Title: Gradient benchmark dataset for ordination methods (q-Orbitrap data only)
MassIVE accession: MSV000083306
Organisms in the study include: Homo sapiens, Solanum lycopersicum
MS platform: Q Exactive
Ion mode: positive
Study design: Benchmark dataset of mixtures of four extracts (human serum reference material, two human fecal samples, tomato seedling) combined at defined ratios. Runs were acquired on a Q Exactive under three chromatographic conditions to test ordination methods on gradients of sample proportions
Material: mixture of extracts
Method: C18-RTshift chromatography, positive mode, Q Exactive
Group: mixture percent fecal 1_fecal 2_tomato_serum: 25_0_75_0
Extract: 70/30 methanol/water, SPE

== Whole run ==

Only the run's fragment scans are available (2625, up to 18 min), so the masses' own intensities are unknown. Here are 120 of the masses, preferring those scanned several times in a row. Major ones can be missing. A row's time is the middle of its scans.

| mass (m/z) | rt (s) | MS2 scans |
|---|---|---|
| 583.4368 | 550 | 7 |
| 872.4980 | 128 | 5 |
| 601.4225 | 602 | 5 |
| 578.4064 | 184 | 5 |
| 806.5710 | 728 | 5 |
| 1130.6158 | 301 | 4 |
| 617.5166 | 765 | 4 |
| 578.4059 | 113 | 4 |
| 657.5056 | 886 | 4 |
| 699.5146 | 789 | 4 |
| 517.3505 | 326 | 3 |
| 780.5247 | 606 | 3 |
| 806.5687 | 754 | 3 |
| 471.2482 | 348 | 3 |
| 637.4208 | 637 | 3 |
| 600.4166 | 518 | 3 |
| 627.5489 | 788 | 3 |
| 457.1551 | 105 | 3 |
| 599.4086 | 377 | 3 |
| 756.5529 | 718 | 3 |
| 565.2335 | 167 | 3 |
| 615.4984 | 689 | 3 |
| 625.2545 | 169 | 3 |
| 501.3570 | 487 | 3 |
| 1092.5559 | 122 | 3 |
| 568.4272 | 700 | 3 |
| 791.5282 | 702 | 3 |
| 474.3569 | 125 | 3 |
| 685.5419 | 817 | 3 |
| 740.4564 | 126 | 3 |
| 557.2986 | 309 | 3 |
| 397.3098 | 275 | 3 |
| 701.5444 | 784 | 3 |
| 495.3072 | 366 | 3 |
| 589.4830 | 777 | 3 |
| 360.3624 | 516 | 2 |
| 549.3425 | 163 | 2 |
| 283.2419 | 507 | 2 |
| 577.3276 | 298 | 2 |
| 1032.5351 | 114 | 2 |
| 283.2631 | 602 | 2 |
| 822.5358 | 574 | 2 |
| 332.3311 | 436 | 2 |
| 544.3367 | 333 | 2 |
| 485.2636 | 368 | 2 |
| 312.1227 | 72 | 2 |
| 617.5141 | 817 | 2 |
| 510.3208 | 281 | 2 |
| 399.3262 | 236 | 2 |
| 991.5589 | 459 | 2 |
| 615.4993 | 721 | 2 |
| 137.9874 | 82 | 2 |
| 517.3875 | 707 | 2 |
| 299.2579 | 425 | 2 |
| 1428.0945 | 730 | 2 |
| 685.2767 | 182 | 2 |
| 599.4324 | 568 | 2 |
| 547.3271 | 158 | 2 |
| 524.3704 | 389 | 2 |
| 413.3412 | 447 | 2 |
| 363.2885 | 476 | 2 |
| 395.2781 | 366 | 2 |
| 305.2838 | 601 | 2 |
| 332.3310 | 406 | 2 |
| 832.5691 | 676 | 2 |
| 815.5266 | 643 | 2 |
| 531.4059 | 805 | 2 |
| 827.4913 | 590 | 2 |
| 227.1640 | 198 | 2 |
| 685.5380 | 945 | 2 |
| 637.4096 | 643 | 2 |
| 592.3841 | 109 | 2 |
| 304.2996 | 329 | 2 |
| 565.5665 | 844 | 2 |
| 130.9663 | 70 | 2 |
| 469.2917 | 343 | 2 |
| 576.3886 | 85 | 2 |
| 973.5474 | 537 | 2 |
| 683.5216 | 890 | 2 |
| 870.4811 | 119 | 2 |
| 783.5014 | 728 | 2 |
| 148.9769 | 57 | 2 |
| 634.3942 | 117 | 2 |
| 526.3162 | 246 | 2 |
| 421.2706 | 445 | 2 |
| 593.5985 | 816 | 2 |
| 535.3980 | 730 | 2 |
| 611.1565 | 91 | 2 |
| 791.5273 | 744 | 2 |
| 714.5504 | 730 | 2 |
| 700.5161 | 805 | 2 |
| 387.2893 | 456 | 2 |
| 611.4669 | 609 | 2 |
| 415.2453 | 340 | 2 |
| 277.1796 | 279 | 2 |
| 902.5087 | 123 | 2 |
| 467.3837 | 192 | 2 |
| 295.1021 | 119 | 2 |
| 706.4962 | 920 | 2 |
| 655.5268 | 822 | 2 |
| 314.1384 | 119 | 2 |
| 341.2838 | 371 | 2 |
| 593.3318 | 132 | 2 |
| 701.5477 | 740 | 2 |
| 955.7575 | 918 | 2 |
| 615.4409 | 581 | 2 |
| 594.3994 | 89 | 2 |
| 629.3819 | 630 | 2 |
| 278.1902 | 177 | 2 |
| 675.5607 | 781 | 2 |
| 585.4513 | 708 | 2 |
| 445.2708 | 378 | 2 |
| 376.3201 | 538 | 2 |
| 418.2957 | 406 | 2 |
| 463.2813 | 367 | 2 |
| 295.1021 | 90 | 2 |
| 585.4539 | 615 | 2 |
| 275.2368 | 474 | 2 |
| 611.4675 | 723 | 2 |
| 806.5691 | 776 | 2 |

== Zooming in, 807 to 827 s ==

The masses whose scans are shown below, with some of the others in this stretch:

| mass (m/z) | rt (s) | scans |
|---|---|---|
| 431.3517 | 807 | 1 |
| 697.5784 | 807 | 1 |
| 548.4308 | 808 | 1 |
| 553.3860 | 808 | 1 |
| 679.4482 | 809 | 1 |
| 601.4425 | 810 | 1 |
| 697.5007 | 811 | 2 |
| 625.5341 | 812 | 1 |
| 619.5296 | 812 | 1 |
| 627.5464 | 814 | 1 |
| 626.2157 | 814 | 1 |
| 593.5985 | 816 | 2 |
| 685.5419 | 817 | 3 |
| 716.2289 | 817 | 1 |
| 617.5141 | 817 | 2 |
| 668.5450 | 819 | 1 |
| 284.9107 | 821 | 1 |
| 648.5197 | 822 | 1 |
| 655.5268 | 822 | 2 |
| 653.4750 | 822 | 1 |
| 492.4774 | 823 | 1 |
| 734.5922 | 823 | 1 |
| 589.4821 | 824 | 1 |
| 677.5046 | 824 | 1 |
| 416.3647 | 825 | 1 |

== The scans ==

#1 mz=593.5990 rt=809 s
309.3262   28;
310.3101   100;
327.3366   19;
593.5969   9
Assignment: Tentatively CCCCCCCCCCCCCCCCCC(=O)NCCNC(=O)CCCCCCCCCCCCCCCCC or a related isomer (C38H76N2O2, [M+H]+). Likely class: Fatty Acyls.
Structure candidates for C38H76N2O2 [M+H]+, most likely first:
- CCCCCCCCCCCCCCCCCC(=O)NCCNC(=O)CCCCCCCCCCCCCCCCC 44%
- other 56%
Peaks:
- 593.5969: C38H77N2O2+ (precursor)
- 327.3366: C20H43N2O+
- 310.3101: C20H40NO+
- 309.3262: C20H41N2+

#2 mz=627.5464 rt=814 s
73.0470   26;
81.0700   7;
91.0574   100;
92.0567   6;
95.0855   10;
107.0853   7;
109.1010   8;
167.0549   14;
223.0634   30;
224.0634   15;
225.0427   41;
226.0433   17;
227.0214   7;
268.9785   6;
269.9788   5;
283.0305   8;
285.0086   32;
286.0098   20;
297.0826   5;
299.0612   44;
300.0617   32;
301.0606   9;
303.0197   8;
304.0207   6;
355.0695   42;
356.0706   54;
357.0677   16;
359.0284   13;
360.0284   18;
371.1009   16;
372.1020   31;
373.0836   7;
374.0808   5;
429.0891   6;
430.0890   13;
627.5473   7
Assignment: Fragments with one fitting formula: 109.1010 C8H13+, 107.0853 C8H11+, 95.0855 C7H11+, 81.0700 C6H9+. Formula: undetermined. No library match.

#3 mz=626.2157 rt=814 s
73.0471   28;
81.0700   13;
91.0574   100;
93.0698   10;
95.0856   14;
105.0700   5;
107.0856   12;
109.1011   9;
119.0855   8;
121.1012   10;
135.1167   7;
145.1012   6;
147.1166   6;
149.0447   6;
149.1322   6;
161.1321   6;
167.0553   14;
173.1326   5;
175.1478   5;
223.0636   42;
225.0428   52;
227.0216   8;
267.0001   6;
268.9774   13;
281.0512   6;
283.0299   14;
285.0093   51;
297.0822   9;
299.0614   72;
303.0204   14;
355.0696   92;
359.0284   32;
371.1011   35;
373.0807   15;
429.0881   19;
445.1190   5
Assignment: Reads as siloxane background ion.

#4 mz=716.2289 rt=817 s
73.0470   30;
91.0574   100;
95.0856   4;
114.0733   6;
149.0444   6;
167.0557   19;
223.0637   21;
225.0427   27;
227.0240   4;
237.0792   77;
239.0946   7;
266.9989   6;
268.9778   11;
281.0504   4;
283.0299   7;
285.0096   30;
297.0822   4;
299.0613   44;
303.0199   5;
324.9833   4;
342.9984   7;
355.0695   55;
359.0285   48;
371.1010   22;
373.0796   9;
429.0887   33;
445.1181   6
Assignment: Reads as siloxane background ion.

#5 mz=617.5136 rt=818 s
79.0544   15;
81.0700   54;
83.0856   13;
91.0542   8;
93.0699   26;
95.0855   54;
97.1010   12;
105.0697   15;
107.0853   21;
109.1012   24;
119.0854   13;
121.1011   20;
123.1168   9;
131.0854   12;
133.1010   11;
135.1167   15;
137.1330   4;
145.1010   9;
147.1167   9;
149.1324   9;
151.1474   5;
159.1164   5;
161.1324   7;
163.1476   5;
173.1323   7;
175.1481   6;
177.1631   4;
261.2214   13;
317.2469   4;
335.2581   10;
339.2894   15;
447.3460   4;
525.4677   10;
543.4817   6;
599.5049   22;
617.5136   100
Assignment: Tentative composition C39H69O5+.
Peaks:
- 617.5136: C39H69O5+ (precursor)
- 599.5049: C39H67O4+ loss of H2O
- 525.4677: C36H61O2+ loss of C3H8O3
- 447.3460: C28H47O4+
- 339.2894: C21H39O3+
- 335.2581: C21H35O3+
- 317.2469: C21H33O2+
- 261.2214: C18H29O+
- 177.1631: C13H21+
- 175.1481: C13H19+
- 173.1323: C13H17+
- 163.1476: C12H19+
- 161.1324: C12H17+
- 159.1164: C12H15+
- 151.1474: C11H19+
- 149.1324: C11H17+
- 145.1010: C11H13+
- 137.1330: C10H17+
- 131.0854: C10H11+
- 119.0854: C9H11+
- 109.1012: C8H13+
- 107.0853: C8H11+
- 105.0697: C8H9+
- 97.1010: C7H13+
- 95.0855: C7H11+
- 93.0699: C7H9+
- 91.0542: C7H7+
- 83.0856: C6H11+
- 81.0700: C6H9+
- 79.0544: C6H7+

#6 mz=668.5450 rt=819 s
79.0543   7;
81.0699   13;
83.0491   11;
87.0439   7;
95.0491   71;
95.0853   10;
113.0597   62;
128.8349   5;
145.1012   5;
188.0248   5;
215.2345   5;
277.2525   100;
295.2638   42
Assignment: C39H74NO7+; most likely C39H70O7 as [M+NH4]+. No structure assigned. Likely class: Fatty Acyls.
Structure candidates for C39H70O7 [M+NH4]+, most likely first:
- calamistrin B, CCCCCCCCCCCCC(O)C1CCC(C(CC(O)CCCCCCCCCCCCC2=CC(C)OC2=O)OC(C)=O)O1 6%
- CCCCCCCCCCCCCCC(O)C1CCC(C(CC(O)CCCCCCCCCCC2=CC(C)OC2=O)OC(C)=O)O1 4%
- other 90%
Peaks:
- 295.2638: C19H35O2+
- 277.2525: C19H33O+
- 145.1012: C11H13+
- 113.0597: C6H9O2+
- 95.0853: C7H11+
- 95.0491: C6H7O+
- 87.0439: C4H7O2+
- 83.0491: C5H7O+
- 81.0699: C6H9+
- 79.0543: C6H7+

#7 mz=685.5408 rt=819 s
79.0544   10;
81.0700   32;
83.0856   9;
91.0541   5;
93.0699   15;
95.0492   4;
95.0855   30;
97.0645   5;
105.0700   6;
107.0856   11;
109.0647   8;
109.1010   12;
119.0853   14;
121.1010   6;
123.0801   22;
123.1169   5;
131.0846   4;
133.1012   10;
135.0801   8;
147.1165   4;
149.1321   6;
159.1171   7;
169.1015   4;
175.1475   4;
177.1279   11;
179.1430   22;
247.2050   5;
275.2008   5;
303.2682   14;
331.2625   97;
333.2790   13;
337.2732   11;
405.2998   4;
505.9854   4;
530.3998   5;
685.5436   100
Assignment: Ranked ion formulas (unconfirmed): C43H73O6+ 0.62. If right, neutral C43H72O6, [M+H]+. If C43H73O6+: fragment formulas: 405.2998 C25H41O4+, 337.2732 C21H37O3+, 333.2790 C22H37O2+, 331.2625 C22H35O2+, 303.2682 C21H35O+, 275.2008 C18H27O2+, 247.2050 C17H27O+, 179.1430 C12H19O+, 177.1279 C12H17O+, 175.1475 C13H19+, 169.1015 C13H13+, 159.1171 C12H15+, 149.1321 C11H17+, 135.0801 C9H11O+, 131.0846 C10H11+, 123.0801 C8H11O+, 119.0853 C9H11+, 109.1010 C8H13+, 109.0647 C7H9O+, 107.0856 C8H11+, 105.0700 C8H9+, 97.0645 C6H9O+, 95.0855 C7H11+, 95.0492 C6H7O+, 93.0699 C7H9+, 91.0541 C7H7+, 83.0856 C6H11+, 81.0700 C6H9+, 79.0544 C6H7+. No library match.

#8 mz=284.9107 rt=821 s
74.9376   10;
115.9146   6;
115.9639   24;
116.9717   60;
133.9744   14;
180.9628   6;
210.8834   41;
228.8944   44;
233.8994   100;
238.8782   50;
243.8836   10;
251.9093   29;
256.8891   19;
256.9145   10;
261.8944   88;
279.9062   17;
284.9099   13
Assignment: Reads as inorganic or metal-containing ion.

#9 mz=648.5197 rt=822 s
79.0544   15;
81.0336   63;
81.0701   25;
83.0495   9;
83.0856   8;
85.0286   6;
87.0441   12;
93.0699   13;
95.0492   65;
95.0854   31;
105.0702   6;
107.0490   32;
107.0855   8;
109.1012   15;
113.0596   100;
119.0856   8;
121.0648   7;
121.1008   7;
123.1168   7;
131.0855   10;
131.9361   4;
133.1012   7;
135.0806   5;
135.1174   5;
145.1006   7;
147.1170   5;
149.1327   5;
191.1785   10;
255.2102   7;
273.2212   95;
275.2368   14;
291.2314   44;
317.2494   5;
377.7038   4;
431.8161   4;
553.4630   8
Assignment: Tentative composition C39H70NO6+.
Peaks:
- 291.2314: C19H31O2+
- 275.2368: C19H31O+
- 273.2212: C19H29O+
- 255.2102: C19H27+
- 191.1785: C14H23+
- 149.1327: C11H17+
- 145.1006: C11H13+
- 135.0806: C9H11O+
- 131.0855: C10H11+
- 121.0648: C8H9O+
- 119.0856: C9H11+
- 113.0596: C6H9O2+
- 109.1012: C8H13+
- 107.0855: C8H11+
- 107.0490: C7H7O+
- 105.0702: C8H9+
- 95.0854: C7H11+
- 95.0492: C6H7O+
- 93.0699: C7H9+
- 87.0441: C4H7O2+
- 85.0286: C4H5O2+
- 83.0856: C6H11+
- 83.0495: C5H7O+
- 81.0701: C6H9+
- 81.0336: C5H5O+
- 79.0544: C6H7+

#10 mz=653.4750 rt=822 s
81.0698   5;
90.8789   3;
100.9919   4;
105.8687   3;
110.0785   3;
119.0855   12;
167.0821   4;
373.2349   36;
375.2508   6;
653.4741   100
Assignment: Tentative composition C39H66NaO6+.
Peaks:
- 653.4741: C39H66NaO6+ (precursor)
- 375.2508: C21H36NaO4+
- 373.2349: C21H34NaO4+
- 119.0855: C9H11+
- 81.0698: C6H9+

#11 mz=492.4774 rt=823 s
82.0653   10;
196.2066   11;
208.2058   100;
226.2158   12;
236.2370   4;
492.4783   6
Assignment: Likely the lipid Cer 32:1;O2 (C32H63NO3, [M+H-H2O]+).
Peaks:
- 492.4783: C32H62NO2+ (precursor)
- 236.2370: C16H30N+
- 226.2158: C14H28NO+
- 208.2058: C14H26N+
- 196.2066: C13H26N+
- 82.0653: C5H8N+

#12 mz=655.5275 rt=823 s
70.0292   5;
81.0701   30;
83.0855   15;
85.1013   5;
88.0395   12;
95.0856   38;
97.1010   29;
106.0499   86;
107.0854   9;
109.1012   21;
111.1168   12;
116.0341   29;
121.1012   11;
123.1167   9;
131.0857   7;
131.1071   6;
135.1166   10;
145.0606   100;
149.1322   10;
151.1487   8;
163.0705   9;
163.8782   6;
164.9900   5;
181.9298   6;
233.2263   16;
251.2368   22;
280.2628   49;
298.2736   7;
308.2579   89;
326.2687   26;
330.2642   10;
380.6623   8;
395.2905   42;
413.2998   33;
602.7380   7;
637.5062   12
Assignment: C37H71N2O7+; most likely C37H70N2O7 as [M+H]+. No structure assigned.
Peaks:
- 413.2998: C22H41N2O5+
- 395.2905: C22H39N2O4+
- 330.2642: C18H36NO4+
- 326.2687: C19H36NO3+
- 308.2579: C19H34NO2+
- 298.2736: C18H36NO2+
- 280.2628: C18H34NO+
- 251.2368: C17H31O+
- 233.2263: C17H29+
- 163.0705: C5H11N2O4+
- 151.1487: C11H19+
- 149.1322: C11H17+
- 145.0606: C5H9N2O3+
- 131.1071: C7H15O2+
- 131.0857: C10H11+
- 116.0341: C4H6NO3+
- 111.1168: C8H15+
- 109.1012: C8H13+
- 107.0854: C8H11+
- 106.0499: C3H8NO3+
- 97.1010: C7H13+
- 95.0856: C7H11+
- 88.0395: C3H6NO2+
- 85.1013: C6H13+
- 83.0855: C6H11+
- 81.0701: C6H9+
- 70.0292: C3H4NO+

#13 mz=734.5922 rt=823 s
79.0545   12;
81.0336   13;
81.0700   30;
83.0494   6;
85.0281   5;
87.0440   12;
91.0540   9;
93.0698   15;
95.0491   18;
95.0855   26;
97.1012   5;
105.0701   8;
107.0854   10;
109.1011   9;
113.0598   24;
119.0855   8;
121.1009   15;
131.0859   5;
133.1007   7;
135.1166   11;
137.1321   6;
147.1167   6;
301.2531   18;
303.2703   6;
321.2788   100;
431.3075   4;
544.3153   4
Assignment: Ranked ion formulas (unconfirmed): C44H80NO7+ 0.89. If right, neutral C44H79NO7, [M+H]+. If C44H80NO7+: assigned ions: 321.2788 C21H37O2+, 301.2531 C21H33O+, 137.1321 C10H17+, 131.0859 C10H11+, 119.0855 C9H11+, 113.0598 C6H9O2+, 109.1011 C8H13+, 107.0854 C8H11+, 105.0701 C8H9+, 97.1012 C7H13+, 95.0855 C7H11+, 95.0491 C6H7O+, 93.0698 C7H9+, 91.0540 C7H7+, 87.0440 C4H7O2+, 85.0281 C4H5O2+, 83.0494 C5H7O+, 81.0700 C6H9+, 81.0336 C5H5O+, 79.0545 C6H7+. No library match.

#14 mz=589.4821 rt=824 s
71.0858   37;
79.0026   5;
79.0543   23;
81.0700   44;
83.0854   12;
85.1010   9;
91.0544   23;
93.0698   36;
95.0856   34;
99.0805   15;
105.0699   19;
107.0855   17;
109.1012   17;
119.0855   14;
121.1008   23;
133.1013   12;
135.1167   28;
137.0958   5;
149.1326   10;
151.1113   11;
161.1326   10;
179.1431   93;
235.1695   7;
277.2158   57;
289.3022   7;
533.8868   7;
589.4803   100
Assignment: The ion is C37H65O5+.
Peaks:
- 589.4803: C37H65O5+ (precursor)
- 277.2158: C18H29O2+
- 235.1695: C15H23O2+
- 179.1431: C12H19O+
- 161.1326: C12H17+
- 151.1113: C10H15O+
- 149.1326: C11H17+
- 137.0958: C9H13O+
- 119.0855: C9H11+
- 109.1012: C8H13+
- 107.0855: C8H11+
- 105.0699: C8H9+
- 99.0805: C6H11O+
- 95.0856: C7H11+
- 93.0698: C7H9+
- 91.0544: C7H7+
- 85.1010: C6H13+
- 83.0854: C6H11+
- 81.0700: C6H9+
- 79.0543: C6H7+
- 71.0858: C5H11+

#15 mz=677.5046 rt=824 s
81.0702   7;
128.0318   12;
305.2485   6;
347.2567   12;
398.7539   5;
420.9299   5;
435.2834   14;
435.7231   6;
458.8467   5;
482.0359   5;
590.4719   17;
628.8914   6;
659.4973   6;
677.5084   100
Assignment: The ion is C37H70N2NaO7+. Another ion of the same compound would help confirm this.

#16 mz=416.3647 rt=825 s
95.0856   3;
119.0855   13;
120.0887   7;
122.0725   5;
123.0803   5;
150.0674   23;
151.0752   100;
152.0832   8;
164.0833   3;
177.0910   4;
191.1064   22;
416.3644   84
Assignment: Fragments with one fitting formula: 151.0752 C9H11O2+, 123.0803 C8H11O+, 119.0855 C9H11+. Ranked ion formulas (unconfirmed): C24H51NO2P+ 0.12. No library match.

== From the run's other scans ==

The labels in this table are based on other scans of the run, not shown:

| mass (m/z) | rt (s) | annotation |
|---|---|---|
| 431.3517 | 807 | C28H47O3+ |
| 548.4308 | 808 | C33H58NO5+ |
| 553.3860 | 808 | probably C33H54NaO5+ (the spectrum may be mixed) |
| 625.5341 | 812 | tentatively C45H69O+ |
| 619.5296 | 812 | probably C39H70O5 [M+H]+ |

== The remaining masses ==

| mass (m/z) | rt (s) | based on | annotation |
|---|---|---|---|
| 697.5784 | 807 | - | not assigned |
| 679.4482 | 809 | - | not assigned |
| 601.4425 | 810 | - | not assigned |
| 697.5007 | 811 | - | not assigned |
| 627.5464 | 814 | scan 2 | not assigned |
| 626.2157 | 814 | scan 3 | probably a siloxane background ion |
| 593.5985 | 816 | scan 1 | tentatively CCCCCCCCCCCCCCCCCC(=O)NCCNC(=O)CCCCCCCCCCCCCCCCC or an isomer, C38H76N2O2 [M+H]+, usually a lab contaminant |
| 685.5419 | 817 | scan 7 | not assigned |
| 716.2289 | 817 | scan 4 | probably a siloxane background ion |
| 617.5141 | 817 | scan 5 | tentatively C39H69O5+ |
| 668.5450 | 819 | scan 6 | probably C39H70O7 [M+NH4]+ |
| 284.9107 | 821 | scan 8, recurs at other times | probably an inorganic or metal-containing ion (perhaps background, or a peak's tail) |
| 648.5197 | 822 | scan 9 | tentatively C39H70NO6+ |
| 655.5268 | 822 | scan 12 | probably C37H70N2O7 [M+H]+ |
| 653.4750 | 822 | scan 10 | tentatively C39H66NaO6+ |
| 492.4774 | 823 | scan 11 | likely Cer 32:1;O2, C32H63NO3 [M+H-H2O]+ |
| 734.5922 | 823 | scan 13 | not assigned |
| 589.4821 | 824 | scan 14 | C37H65O5+ |
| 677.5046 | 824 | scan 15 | probably C37H70N2NaO7+ |
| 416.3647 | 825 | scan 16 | not assigned |